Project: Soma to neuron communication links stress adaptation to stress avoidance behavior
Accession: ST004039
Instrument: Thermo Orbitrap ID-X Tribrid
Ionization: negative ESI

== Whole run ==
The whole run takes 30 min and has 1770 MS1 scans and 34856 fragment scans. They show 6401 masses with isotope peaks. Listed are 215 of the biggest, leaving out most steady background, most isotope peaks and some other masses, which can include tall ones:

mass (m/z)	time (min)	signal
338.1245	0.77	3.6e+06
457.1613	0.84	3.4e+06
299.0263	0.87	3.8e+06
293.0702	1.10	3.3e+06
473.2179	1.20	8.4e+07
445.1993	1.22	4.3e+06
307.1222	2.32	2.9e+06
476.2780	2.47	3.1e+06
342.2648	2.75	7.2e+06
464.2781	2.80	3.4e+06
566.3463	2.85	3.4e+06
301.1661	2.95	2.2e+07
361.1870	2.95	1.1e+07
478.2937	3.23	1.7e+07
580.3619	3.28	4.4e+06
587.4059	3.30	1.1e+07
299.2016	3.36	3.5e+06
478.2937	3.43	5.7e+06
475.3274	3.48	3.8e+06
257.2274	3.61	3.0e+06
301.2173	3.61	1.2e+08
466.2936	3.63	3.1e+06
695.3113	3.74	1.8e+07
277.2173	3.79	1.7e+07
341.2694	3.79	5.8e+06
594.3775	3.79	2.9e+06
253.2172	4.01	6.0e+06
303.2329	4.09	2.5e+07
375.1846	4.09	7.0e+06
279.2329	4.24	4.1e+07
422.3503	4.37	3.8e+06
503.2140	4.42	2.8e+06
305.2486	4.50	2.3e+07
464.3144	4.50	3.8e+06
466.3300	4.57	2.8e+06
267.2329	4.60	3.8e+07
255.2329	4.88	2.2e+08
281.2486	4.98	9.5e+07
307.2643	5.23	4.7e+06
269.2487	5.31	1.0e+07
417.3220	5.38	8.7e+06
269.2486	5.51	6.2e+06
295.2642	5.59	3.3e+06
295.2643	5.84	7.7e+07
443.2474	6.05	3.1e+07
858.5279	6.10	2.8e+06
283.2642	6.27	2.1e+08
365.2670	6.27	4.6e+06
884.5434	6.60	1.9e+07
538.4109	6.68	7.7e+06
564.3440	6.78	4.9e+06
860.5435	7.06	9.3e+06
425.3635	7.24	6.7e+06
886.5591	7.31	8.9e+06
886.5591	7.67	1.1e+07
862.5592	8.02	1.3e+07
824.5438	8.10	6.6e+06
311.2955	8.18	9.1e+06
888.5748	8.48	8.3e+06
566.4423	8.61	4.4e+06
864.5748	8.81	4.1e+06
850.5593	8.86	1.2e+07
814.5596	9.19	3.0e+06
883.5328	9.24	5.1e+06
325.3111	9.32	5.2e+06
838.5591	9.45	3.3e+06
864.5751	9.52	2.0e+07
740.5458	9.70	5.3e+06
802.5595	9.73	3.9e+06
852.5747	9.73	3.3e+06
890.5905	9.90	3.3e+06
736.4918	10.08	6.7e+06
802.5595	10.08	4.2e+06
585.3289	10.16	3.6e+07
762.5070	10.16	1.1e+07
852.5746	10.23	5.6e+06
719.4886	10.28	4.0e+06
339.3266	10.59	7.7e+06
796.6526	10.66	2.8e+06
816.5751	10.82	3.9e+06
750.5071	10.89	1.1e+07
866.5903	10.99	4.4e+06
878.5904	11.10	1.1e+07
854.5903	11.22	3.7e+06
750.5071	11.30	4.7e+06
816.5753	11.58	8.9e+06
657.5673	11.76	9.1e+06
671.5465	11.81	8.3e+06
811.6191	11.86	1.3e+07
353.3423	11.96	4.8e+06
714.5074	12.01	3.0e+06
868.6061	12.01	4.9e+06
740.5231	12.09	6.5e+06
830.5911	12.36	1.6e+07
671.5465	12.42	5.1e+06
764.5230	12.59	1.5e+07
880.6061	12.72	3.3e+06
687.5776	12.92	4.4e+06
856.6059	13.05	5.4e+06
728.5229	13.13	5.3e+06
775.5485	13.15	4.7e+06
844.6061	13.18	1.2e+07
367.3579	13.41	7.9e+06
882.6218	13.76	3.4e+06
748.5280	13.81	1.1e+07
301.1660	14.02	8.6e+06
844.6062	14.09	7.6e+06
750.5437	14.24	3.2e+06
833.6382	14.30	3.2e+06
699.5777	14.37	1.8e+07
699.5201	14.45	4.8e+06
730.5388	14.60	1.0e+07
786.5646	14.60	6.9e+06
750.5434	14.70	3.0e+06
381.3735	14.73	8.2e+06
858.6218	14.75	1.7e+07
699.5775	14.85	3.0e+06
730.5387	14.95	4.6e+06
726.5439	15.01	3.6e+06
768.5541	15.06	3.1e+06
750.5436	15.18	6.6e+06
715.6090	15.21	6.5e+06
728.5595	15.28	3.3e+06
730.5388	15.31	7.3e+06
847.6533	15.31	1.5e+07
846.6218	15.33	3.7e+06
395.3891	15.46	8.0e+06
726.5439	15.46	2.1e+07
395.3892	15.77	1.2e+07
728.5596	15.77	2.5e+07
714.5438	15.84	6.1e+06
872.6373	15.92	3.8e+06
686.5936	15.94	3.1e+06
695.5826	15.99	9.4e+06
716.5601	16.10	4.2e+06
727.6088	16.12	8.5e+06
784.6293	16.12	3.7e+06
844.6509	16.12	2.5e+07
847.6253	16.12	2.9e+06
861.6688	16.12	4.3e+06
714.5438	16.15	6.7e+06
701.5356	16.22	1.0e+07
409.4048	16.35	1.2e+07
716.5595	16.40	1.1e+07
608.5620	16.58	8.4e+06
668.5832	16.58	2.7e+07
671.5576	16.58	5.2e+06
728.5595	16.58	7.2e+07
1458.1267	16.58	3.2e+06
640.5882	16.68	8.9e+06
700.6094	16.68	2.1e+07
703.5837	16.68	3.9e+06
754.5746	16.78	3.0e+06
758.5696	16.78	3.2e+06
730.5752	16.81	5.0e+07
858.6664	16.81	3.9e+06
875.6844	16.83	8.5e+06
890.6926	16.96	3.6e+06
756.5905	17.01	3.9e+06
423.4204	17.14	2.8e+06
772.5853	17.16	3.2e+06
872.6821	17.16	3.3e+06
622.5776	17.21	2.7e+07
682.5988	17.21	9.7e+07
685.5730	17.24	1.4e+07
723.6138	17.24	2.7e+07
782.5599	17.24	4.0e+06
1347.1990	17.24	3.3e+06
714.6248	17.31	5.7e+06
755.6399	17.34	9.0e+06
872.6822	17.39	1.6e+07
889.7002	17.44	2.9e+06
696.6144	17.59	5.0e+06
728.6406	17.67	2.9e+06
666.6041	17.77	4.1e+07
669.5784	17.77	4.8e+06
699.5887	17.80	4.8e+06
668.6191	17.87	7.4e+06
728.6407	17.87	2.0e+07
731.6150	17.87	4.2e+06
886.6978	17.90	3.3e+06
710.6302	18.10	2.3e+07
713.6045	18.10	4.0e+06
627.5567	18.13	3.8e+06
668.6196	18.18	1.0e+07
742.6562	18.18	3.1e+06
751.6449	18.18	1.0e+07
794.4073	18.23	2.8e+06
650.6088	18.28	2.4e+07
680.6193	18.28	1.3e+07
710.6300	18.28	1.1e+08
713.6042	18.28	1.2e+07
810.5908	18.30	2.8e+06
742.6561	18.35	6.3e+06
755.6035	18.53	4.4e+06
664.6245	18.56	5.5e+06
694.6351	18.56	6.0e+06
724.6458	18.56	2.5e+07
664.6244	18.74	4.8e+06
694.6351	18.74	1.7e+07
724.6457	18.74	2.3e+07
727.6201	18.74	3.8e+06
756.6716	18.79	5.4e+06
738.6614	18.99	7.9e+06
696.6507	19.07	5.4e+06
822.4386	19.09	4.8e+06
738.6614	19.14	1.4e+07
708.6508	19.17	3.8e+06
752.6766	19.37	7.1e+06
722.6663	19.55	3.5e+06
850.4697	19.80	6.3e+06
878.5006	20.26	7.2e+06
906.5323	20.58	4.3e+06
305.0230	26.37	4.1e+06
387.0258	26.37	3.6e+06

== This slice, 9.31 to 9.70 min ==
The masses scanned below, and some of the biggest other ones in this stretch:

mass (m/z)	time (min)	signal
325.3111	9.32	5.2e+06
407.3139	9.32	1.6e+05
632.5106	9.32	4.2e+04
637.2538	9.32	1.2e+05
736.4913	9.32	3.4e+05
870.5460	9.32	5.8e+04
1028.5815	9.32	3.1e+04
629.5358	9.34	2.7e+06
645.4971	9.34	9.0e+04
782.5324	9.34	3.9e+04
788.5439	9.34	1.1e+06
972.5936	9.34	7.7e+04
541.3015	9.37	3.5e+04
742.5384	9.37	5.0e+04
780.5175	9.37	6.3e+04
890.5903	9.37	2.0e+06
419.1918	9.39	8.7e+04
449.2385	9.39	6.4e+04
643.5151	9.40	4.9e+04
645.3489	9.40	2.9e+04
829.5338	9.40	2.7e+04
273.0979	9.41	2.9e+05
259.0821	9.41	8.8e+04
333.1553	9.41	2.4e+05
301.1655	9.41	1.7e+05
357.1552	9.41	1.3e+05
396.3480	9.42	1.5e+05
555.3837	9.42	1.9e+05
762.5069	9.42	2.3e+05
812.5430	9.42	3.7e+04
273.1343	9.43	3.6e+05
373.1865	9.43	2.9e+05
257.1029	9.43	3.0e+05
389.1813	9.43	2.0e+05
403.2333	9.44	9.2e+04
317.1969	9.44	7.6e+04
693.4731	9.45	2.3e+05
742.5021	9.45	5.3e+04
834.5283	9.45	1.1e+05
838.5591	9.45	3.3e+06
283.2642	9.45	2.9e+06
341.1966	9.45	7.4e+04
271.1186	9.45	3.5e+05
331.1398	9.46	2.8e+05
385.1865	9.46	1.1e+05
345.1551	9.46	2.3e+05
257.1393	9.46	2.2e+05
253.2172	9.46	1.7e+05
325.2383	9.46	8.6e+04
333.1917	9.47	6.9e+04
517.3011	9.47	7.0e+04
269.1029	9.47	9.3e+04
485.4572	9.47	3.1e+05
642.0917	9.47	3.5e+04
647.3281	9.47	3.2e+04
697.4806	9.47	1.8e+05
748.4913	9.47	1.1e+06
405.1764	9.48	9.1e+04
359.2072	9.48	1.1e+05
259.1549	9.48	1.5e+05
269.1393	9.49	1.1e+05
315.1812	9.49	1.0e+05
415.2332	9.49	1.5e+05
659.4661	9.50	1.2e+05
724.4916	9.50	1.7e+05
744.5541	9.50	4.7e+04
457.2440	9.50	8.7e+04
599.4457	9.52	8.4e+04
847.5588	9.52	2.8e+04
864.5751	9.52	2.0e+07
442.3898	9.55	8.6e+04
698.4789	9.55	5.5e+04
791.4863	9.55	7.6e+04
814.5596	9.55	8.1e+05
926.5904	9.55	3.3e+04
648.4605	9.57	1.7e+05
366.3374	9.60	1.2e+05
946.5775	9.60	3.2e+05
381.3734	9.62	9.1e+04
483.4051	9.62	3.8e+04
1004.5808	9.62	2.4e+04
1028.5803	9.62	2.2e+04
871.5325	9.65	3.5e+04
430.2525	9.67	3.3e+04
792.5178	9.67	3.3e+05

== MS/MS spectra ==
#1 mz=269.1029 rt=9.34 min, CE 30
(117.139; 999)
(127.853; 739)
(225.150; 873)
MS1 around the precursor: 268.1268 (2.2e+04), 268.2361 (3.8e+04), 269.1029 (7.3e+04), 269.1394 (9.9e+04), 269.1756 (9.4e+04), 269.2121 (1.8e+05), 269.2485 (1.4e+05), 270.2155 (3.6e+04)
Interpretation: Best ion formula, uncertain: C13H17O6-. This scan alone may not settle the call. The spectrum may be mixed.

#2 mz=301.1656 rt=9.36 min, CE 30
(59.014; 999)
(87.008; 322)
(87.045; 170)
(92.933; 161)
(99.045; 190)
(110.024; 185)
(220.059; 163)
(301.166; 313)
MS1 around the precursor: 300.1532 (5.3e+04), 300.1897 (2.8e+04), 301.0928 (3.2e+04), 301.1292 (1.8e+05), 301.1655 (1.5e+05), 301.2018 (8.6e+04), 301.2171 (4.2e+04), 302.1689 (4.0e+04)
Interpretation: The ion is C15H25O6-.
Peak assignments: 301.166 = C15H25O6- (precursor); 99.045 = C5H7O2-; 87.045 = C4H7O2-; 87.008 = C3H3O3-; 59.014 = C2H3O2-

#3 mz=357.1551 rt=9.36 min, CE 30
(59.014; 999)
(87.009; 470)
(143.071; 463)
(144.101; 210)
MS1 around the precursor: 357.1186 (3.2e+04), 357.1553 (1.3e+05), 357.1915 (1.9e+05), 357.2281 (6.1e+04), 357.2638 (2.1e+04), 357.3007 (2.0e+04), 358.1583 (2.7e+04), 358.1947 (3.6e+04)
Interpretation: The ion is C17H25O8-.
Peak assignments: 143.071 = C7H11O3-; 87.009 = C3H3O3-; 59.014 = C2H3O2-

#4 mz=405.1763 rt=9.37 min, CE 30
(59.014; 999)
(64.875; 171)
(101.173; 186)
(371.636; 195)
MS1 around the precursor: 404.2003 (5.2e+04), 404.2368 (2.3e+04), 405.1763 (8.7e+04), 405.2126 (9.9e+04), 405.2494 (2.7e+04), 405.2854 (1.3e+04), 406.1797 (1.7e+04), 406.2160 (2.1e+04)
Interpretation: Best ion formula, uncertain: C18H29O10-. This scan alone may not settle the call. The spectrum may be mixed.
Peak assignments: 59.014 = C2H3O2-

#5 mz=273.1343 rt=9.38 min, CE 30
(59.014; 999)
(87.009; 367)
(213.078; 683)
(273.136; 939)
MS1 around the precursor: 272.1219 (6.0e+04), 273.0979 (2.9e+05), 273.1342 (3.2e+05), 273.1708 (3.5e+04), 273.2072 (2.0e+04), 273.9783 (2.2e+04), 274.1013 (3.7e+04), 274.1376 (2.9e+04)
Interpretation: The ion is C13H21O6-.
Peak assignments: 273.136 = C13H21O6- (precursor); 87.009 = C3H3O3-; 59.014 = C2H3O2-

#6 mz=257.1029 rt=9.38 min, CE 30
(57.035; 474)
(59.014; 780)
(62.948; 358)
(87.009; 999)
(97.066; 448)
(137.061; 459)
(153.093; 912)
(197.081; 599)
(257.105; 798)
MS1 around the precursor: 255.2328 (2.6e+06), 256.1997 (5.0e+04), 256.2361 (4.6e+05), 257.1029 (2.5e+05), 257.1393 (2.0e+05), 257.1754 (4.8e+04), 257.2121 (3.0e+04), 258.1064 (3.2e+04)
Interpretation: The ion is C12H17O6-.
Peak assignments: 257.105 = C12H17O6- (precursor); 197.081 = C10H13O4- loss of C2H4O2; 153.093 = C9H13O2-; 137.061 = C8H9O2-; 97.066 = C6H9O-; 87.009 = C3H3O3-; 59.014 = C2H3O2-; 57.035 = C3H5O-

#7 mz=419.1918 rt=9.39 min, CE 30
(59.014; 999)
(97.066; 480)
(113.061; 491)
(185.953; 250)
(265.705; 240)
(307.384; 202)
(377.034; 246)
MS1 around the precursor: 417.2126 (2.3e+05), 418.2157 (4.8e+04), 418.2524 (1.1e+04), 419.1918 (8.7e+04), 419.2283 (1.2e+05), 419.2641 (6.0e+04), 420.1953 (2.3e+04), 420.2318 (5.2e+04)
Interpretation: The ion is C19H31O10-. This scan alone may not settle the call. The spectrum may be mixed.
Peak assignments: 113.061 = C6H9O2-; 97.066 = C6H9O-; 59.014 = C2H3O2-

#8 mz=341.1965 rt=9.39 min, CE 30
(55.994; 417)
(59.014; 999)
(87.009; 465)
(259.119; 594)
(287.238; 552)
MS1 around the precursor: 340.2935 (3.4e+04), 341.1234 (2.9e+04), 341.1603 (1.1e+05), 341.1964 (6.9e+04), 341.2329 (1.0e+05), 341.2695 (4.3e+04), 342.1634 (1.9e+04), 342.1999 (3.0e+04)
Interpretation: Best ion formula, uncertain: C18H29O6-. The spectrum may be mixed.
Peak assignments: 259.119 = C12H19O6- loss of C6H10; 87.009 = C3H3O3-; 59.014 = C2H3O2-

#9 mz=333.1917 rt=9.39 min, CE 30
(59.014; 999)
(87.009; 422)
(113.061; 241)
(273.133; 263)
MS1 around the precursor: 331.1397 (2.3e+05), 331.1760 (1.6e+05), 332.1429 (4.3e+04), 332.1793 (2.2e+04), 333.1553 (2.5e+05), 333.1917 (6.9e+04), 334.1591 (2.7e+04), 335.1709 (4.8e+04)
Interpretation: The ion is C16H29O7-. This scan alone may not settle the call. The spectrum may be mixed.
Peak assignments: 113.061 = C6H9O2-; 87.009 = C3H3O3-; 59.014 = C2H3O2-

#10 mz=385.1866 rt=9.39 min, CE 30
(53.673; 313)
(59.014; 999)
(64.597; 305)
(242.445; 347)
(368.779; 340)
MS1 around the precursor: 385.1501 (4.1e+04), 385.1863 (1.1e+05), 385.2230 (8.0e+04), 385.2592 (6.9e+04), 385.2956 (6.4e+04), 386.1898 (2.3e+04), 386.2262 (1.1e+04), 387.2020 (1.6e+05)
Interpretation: The ion is C19H29O8-. This scan alone may not settle the call. The spectrum may be mixed.

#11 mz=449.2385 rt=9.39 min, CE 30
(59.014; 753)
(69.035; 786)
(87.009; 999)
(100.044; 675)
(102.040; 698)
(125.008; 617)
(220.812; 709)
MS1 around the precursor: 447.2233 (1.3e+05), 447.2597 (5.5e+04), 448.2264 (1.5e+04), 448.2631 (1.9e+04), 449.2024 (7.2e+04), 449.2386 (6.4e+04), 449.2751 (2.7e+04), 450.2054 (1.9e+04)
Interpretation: Best ion formula, uncertain: C21H37O10-. Another ion of the same compound would help confirm this. The spectrum may be mixed.

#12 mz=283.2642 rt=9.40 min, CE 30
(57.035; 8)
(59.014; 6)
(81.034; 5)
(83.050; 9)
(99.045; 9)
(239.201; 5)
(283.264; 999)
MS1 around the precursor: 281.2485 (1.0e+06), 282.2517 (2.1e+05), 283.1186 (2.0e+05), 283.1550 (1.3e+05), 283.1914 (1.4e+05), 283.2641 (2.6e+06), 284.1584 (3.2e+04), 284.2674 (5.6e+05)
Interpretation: The ion is C18H35O2-. May be an in-source fragment.
Peak assignments: 283.264 = C18H35O2- (precursor); 239.201 = C15H27O2- loss of C3H8; 99.045 = C5H7O2-; 83.050 = C5H7O-; 81.034 = C5H5O-; 59.014 = C2H3O2-; 57.035 = C3H5O-

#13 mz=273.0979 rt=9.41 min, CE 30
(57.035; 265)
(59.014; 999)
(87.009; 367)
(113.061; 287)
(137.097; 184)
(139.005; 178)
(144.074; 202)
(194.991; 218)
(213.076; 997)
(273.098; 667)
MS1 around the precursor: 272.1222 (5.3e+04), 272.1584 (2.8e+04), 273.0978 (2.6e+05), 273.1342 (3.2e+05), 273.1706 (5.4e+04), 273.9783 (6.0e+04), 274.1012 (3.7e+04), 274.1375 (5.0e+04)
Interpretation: The ion is C12H17O7-.
Peak assignments: 273.098 = C12H17O7- (precursor); 213.076 = C10H13O5- loss of C2H4O2; 137.097 = C9H13O-; 113.061 = C6H9O2-; 87.009 = C3H3O3-; 59.014 = C2H3O2-; 57.035 = C3H5O-

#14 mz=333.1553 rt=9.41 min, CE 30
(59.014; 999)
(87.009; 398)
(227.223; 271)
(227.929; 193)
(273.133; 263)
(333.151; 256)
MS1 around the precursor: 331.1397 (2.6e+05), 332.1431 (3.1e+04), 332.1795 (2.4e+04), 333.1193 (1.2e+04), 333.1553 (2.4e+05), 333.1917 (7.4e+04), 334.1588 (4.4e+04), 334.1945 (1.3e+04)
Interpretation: The ion is C15H25O8-.
Peak assignments: 87.009 = C3H3O3-; 59.014 = C2H3O2-

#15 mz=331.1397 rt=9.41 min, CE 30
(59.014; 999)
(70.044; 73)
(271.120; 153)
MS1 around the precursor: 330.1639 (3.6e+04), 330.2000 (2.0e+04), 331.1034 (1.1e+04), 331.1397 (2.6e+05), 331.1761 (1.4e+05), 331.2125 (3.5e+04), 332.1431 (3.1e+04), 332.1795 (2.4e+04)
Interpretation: The ion is C15H23O8-.
Peak assignments: 59.014 = C2H3O2-

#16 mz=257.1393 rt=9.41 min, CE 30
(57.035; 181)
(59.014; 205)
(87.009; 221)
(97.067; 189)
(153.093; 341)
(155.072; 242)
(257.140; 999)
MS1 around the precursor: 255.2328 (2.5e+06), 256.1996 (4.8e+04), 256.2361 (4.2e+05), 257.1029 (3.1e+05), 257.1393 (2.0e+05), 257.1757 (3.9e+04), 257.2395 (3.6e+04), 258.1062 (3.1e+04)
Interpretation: The ion is C13H21O5-.
Peak assignments: 257.140 = C13H21O5- (precursor); 155.072 = C8H11O3-; 153.093 = C9H13O2-; 97.067 = C6H9O-; 87.009 = C3H3O3-; 59.014 = C2H3O2-; 57.035 = C3H5O-

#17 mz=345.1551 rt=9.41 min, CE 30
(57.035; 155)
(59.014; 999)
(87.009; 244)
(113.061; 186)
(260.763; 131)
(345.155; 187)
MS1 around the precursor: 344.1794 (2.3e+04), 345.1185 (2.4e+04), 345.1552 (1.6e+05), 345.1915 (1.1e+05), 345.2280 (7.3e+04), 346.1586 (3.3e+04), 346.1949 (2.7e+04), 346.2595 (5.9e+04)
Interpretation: The ion is C16H25O8-.
Peak assignments: 345.155 = C16H25O8- (precursor); 113.061 = C6H9O2-; 87.009 = C3H3O3-; 59.014 = C2H3O2-; 57.035 = C3H5O-

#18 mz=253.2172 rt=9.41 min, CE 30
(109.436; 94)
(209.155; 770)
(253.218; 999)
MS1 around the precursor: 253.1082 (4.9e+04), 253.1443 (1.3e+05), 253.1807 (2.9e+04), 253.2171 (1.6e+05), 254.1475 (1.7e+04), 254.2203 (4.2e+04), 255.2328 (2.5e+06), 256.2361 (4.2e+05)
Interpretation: The ion is C16H29O2-. This scan alone may not settle the call. The spectrum may be mixed.
Peak assignments: 253.218 = C16H29O2- (precursor); 209.155 = C13H21O2- loss of C3H8

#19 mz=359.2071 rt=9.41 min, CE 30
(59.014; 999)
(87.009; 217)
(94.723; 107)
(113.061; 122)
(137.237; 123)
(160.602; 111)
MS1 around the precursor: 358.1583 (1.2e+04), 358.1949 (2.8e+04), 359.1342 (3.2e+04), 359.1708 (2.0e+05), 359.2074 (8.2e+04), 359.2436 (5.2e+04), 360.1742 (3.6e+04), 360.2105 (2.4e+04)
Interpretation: The ion is C18H31O7-. The spectrum may be mixed.
Peak assignments: 113.061 = C6H9O2-; 87.009 = C3H3O3-; 59.014 = C2H3O2-

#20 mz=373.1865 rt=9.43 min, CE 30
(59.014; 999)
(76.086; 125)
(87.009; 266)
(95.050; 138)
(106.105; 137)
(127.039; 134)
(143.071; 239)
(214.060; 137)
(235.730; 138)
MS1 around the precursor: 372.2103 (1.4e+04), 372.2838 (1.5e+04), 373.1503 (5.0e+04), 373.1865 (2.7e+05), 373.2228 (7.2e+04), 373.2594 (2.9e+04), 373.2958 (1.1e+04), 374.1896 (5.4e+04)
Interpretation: The ion is C18H29O8-.
Peak assignments: 143.071 = C7H11O3-; 127.039 = C6H7O3-; 95.050 = C6H7O-; 87.009 = C3H3O3-; 59.014 = C2H3O2-

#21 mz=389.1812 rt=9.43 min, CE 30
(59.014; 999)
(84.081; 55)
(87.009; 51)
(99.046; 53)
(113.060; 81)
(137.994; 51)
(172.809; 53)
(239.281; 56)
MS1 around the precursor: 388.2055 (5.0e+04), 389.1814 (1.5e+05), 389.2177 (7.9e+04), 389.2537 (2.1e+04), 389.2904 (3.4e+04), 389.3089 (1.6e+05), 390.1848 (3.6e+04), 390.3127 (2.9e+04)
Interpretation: The ion is C18H29O9-.
Peak assignments: 113.060 = C6H9O2-; 99.046 = C5H7O2-; 87.009 = C3H3O3-; 59.014 = C2H3O2-

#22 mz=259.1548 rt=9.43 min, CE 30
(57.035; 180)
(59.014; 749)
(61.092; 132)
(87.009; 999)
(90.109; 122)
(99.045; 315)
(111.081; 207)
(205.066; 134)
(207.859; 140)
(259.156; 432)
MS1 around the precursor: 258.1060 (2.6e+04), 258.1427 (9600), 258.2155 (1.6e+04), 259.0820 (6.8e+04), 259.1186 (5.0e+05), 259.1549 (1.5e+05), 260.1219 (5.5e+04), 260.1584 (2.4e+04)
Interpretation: The ion is C13H23O5-.
Peak assignments: 259.156 = C13H23O5- (precursor); 111.081 = C7H11O-; 99.045 = C5H7O2-; 87.009 = C3H3O3-; 59.014 = C2H3O2-; 57.035 = C3H5O-

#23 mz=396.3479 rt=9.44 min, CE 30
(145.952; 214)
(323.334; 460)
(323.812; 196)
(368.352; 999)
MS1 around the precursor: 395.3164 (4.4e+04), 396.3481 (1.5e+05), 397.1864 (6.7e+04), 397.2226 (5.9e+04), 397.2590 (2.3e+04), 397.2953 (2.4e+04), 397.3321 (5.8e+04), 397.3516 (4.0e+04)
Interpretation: The ion is C24H46NO3-.

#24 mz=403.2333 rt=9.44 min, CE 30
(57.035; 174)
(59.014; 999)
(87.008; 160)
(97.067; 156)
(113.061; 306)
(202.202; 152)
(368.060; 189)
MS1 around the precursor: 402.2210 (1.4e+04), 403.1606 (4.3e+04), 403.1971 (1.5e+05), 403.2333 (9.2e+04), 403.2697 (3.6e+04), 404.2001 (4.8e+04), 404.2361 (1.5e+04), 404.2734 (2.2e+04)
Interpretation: The ion is C20H35O8-.
Peak assignments: 113.061 = C6H9O2-; 97.067 = C6H9O-; 87.008 = C3H3O3-; 59.014 = C2H3O2-; 57.035 = C3H5O-

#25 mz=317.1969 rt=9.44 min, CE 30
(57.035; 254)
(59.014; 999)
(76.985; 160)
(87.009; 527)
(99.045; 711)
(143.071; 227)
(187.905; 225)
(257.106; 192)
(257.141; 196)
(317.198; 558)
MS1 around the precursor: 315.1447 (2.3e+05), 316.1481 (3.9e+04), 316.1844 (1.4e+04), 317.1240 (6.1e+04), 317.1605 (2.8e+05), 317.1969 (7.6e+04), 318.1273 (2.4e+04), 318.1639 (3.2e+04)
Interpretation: The ion is C16H29O6-.
Peak assignments: 317.198 = C16H29O6- (precursor); 143.071 = C7H11O3-; 99.045 = C5H7O2-; 87.009 = C3H3O3-; 59.014 = C2H3O2-; 57.035 = C3H5O-

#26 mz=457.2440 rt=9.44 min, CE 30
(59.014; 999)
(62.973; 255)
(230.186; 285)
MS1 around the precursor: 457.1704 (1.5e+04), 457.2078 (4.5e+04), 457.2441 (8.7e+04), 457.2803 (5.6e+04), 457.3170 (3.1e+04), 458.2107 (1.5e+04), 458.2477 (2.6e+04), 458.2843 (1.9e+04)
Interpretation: Best ion formula, uncertain: C23H37O9-. This scan alone may not settle the call. The spectrum may be mixed.
Peak assignments: 59.014 = C2H3O2-

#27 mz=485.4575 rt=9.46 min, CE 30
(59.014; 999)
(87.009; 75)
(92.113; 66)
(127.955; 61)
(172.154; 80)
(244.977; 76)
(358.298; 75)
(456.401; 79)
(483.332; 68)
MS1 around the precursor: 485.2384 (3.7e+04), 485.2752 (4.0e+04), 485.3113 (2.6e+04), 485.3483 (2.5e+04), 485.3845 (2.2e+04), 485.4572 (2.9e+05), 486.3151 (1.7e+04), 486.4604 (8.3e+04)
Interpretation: Best ion formula, uncertain: C30H61O4-. This scan alone may not settle the call.
Peak assignments: 87.009 = C3H3O3-; 59.014 = C2H3O2-

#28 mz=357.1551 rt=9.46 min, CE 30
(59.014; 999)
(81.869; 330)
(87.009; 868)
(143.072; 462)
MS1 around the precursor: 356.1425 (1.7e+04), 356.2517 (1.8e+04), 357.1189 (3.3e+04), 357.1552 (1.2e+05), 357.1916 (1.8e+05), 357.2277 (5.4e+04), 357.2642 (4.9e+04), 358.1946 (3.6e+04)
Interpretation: The ion is C17H25O8-.
Peak assignments: 143.072 = C7H11O3-; 87.009 = C3H3O3-; 59.014 = C2H3O2-

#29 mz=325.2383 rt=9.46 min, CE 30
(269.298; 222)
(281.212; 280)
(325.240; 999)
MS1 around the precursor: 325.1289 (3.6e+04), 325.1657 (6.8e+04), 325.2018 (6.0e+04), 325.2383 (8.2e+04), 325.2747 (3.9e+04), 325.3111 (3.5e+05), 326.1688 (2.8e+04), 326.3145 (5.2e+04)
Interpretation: The ion is C19H33O4-. This scan alone may not settle the call. The spectrum may be mixed.
Peak assignments: 325.240 = C19H33O4- (precursor); 281.212 = C17H29O3- loss of C2H4O

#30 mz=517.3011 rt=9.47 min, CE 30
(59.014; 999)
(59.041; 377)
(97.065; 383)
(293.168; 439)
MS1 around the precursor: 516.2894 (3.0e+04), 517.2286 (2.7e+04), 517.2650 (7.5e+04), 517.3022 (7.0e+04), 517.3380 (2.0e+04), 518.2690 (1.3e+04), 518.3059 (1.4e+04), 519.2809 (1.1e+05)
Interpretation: Best ion formula, uncertain: C26H45O10-. Another ion of the same compound would help confirm this. The spectrum may be mixed.
Peak assignments: 97.065 = C6H9O-; 59.014 = C2H3O2-

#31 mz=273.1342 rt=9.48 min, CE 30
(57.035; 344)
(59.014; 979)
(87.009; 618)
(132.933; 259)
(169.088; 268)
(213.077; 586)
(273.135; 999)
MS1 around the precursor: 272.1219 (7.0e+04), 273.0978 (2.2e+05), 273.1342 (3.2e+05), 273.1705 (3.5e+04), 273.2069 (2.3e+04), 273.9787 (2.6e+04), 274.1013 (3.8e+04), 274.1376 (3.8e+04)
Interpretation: The ion is C13H21O6-.
Peak assignments: 273.135 = C13H21O6- (precursor); 213.077 = C10H13O5- loss of C3H8O; 169.088 = C9H13O3-; 87.009 = C3H3O3-; 59.014 = C2H3O2-; 57.035 = C3H5O-

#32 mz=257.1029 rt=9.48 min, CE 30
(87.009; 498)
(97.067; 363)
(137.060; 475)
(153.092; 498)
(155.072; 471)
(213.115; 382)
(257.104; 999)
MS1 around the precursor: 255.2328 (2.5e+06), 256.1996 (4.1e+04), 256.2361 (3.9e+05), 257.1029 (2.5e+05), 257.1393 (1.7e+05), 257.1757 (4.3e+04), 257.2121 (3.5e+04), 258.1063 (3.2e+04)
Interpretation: The ion is C12H17O6-.
Peak assignments: 257.104 = C12H17O6- (precursor); 155.072 = C8H11O3-; 153.092 = C9H13O2-; 137.060 = C8H9O2-; 97.067 = C6H9O-; 87.009 = C3H3O3-

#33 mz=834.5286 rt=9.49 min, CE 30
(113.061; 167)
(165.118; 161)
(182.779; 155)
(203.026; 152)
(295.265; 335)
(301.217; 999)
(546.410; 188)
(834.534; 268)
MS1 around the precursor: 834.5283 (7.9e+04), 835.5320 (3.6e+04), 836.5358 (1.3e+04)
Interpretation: Best ion formula, uncertain: C46H77NO10P-. This scan alone may not settle the call.
Peak assignments: 834.534 = C46H77NO10P- (precursor); 301.217 = C20H29O2-; 113.061 = C6H9O2-

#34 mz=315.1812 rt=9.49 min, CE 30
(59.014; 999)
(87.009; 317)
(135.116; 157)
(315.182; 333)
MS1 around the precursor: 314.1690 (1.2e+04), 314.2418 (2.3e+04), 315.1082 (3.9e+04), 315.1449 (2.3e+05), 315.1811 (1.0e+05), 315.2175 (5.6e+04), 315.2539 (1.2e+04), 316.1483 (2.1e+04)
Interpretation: The ion is C16H27O6-.
Peak assignments: 315.182 = C16H27O6- (precursor); 87.009 = C3H3O3-; 59.014 = C2H3O2-

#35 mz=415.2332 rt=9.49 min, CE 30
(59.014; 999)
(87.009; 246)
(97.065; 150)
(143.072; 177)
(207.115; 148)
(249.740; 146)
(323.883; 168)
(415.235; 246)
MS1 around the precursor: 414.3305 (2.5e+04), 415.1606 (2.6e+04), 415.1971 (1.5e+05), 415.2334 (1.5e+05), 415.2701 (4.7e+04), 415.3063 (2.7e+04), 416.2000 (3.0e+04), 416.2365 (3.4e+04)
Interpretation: The ion is C21H35O8-.
Peak assignments: 415.235 = C21H35O8- (precursor); 143.072 = C7H11O3-; 97.065 = C6H9O-; 87.009 = C3H3O3-; 59.014 = C2H3O2-

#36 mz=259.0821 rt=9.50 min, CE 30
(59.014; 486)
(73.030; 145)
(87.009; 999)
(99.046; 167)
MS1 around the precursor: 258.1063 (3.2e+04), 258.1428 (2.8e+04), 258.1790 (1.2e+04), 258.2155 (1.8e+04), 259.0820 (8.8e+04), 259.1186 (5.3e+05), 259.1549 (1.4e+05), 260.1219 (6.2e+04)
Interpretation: The ion is C11H15O7-.
Peak assignments: 99.046 = C5H7O2-; 87.009 = C3H3O3-; 73.030 = C3H5O2-; 59.014 = C2H3O2-

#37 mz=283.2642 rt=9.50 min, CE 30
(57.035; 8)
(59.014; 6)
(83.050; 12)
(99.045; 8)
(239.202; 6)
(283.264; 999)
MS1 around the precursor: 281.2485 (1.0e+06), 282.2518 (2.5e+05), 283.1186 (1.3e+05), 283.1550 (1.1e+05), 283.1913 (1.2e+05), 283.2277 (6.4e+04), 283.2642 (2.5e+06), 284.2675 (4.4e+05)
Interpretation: The ion is C18H35O2-. May be an in-source fragment.
Peak assignments: 283.264 = C18H35O2- (precursor); 239.202 = C15H27O2- loss of C3H8; 99.045 = C5H7O2-; 83.050 = C5H7O-; 59.014 = C2H3O2-; 57.035 = C3H5O-

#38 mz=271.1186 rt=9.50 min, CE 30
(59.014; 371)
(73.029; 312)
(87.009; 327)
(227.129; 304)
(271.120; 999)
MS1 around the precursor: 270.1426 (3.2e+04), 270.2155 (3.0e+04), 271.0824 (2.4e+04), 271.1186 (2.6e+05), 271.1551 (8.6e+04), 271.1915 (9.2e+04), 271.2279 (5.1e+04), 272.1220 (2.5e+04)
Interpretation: The ion is C13H19O6-.
Peak assignments: 271.120 = C13H19O6- (precursor); 227.129 = C12H19O4- loss of CO2; 87.009 = C3H3O3-; 73.029 = C3H5O2-; 59.014 = C2H3O2-

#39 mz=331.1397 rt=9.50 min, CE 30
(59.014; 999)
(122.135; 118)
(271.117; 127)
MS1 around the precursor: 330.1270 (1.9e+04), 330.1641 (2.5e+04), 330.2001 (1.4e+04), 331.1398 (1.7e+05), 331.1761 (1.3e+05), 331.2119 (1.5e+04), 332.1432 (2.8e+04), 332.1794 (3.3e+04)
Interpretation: The ion is C15H23O8-.
Peak assignments: 59.014 = C2H3O2-

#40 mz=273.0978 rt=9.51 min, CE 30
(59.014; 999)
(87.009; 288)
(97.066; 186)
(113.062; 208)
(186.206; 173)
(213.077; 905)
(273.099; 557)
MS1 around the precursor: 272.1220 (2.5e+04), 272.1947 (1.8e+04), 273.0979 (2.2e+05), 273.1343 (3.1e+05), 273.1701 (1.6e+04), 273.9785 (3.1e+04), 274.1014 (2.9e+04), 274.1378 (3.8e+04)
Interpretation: The ion is C12H17O7-.
Peak assignments: 273.099 = C12H17O7- (precursor); 213.077 = C10H13O5- loss of C2H4O2; 113.062 = C6H9O2-; 97.066 = C6H9O-; 87.009 = C3H3O3-; 59.014 = C2H3O2-

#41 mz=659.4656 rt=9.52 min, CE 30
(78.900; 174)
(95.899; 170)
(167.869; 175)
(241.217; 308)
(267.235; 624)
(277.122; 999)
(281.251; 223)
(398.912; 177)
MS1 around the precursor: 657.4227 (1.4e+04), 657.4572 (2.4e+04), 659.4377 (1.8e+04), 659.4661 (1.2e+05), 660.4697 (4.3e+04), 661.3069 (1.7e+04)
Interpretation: Best ion formula, uncertain: C36H68O8P-. This scan alone may not settle the call.

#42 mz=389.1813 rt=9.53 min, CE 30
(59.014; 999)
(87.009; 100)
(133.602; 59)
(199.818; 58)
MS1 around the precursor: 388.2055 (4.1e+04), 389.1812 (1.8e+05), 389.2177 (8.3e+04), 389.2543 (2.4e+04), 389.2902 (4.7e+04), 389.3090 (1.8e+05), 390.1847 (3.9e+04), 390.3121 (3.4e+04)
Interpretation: The ion is C18H29O9-. The spectrum may be mixed.
Peak assignments: 87.009 = C3H3O3-; 59.014 = C2H3O2-

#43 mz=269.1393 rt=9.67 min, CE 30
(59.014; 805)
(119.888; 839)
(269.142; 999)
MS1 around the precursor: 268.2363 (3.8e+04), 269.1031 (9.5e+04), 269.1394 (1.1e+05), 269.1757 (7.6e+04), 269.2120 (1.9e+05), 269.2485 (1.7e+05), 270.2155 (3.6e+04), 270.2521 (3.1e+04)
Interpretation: Best ion formula, uncertain: C14H21O5-. This scan alone may not settle the call. The spectrum may be mixed.

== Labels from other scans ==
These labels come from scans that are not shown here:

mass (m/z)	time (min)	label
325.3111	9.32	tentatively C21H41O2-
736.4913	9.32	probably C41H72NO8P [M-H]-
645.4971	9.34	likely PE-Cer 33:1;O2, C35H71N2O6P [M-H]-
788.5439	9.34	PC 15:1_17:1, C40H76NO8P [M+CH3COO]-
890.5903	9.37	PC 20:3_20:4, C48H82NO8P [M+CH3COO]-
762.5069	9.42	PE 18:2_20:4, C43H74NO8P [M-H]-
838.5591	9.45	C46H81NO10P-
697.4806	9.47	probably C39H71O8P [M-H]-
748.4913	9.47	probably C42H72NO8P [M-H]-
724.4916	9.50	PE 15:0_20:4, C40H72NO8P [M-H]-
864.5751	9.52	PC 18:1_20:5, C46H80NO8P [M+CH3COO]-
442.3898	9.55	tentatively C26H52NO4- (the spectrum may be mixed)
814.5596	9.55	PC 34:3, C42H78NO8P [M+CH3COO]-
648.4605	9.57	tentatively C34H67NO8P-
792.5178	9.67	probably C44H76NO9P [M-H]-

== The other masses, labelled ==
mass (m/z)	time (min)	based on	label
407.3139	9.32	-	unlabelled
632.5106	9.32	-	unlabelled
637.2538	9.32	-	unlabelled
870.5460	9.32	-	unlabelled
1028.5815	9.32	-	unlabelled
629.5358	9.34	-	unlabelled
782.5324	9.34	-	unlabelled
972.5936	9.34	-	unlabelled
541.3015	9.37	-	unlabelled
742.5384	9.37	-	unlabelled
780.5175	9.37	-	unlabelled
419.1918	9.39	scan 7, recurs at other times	probably C19H31O10- (the spectrum may be mixed) (perhaps background, or a peak's tail)
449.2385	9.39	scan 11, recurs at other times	tentatively C21H37O10- (the spectrum may be mixed) (perhaps background, or a peak's tail)
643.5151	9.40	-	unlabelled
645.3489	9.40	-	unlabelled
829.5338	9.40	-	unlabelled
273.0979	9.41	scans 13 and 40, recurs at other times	C12H17O7- (perhaps background, or a peak's tail)
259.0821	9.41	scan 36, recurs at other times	C11H15O7- (perhaps background, or a peak's tail)
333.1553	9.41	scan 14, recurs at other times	C15H25O8- (perhaps background, or a peak's tail)
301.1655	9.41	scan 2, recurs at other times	C15H25O6- (perhaps background, or a peak's tail)
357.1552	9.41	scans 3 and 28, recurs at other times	C17H25O8- (perhaps background, or a peak's tail)
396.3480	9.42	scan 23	probably C24H46NO3-
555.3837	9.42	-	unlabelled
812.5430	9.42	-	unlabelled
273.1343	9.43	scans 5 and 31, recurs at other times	C13H21O6- (perhaps background, or a peak's tail)
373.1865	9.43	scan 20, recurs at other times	C18H29O8- (perhaps background, or a peak's tail)
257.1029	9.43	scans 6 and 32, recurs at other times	C12H17O6- (perhaps background, or a peak's tail)
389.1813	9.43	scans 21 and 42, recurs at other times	C18H29O9- (perhaps background, or a peak's tail)
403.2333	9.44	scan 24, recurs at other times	C20H35O8- (perhaps background, or a peak's tail)
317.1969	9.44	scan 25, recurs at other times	C16H29O6- (perhaps background, or a peak's tail)
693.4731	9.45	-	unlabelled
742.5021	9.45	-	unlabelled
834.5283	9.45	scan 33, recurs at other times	tentatively C46H77NO10P- (perhaps background, or a peak's tail)
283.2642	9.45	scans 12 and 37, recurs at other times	C18H35O2- (perhaps background, or a peak's tail)
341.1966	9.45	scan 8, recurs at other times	tentatively C18H29O6- (the spectrum may be mixed) (perhaps background, or a peak's tail)
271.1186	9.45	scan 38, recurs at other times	C13H19O6- (perhaps background, or a peak's tail)
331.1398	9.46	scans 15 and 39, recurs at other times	C15H23O8- (perhaps background, or a peak's tail)
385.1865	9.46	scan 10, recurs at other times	probably C19H29O8- (the spectrum may be mixed) (perhaps background, or a peak's tail)
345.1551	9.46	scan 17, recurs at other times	C16H25O8- (perhaps background, or a peak's tail)
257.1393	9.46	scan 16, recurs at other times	C13H21O5- (perhaps background, or a peak's tail)
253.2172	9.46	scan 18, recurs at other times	probably C16H29O2- (the spectrum may be mixed) (perhaps background, or a peak's tail)
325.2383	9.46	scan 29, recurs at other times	probably C19H33O4- (the spectrum may be mixed) (perhaps background, or a peak's tail)
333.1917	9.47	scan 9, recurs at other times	probably C16H29O7- (the spectrum may be mixed) (perhaps background, or a peak's tail)
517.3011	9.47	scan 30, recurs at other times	tentatively C26H45O10- (the spectrum may be mixed) (perhaps background, or a peak's tail)
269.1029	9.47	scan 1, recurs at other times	tentatively C13H17O6- (the spectrum may be mixed) (perhaps background, or a peak's tail)
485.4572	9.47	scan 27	tentatively C30H61O4-
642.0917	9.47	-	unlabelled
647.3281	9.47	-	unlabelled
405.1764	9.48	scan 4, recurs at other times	tentatively C18H29O10- (the spectrum may be mixed) (perhaps background, or a peak's tail)
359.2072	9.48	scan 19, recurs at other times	C18H31O7- (the spectrum may be mixed) (perhaps background, or a peak's tail)
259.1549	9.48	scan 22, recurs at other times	C13H23O5- (perhaps background, or a peak's tail)
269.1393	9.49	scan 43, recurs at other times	tentatively C14H21O5- (the spectrum may be mixed) (perhaps background, or a peak's tail)
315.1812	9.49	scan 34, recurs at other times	C16H27O6- (perhaps background, or a peak's tail)
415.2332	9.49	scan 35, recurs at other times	C21H35O8- (perhaps background, or a peak's tail)
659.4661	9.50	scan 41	tentatively C36H68O8P-
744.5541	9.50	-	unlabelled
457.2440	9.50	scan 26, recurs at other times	tentatively C23H37O9- (the spectrum may be mixed) (perhaps background, or a peak's tail)
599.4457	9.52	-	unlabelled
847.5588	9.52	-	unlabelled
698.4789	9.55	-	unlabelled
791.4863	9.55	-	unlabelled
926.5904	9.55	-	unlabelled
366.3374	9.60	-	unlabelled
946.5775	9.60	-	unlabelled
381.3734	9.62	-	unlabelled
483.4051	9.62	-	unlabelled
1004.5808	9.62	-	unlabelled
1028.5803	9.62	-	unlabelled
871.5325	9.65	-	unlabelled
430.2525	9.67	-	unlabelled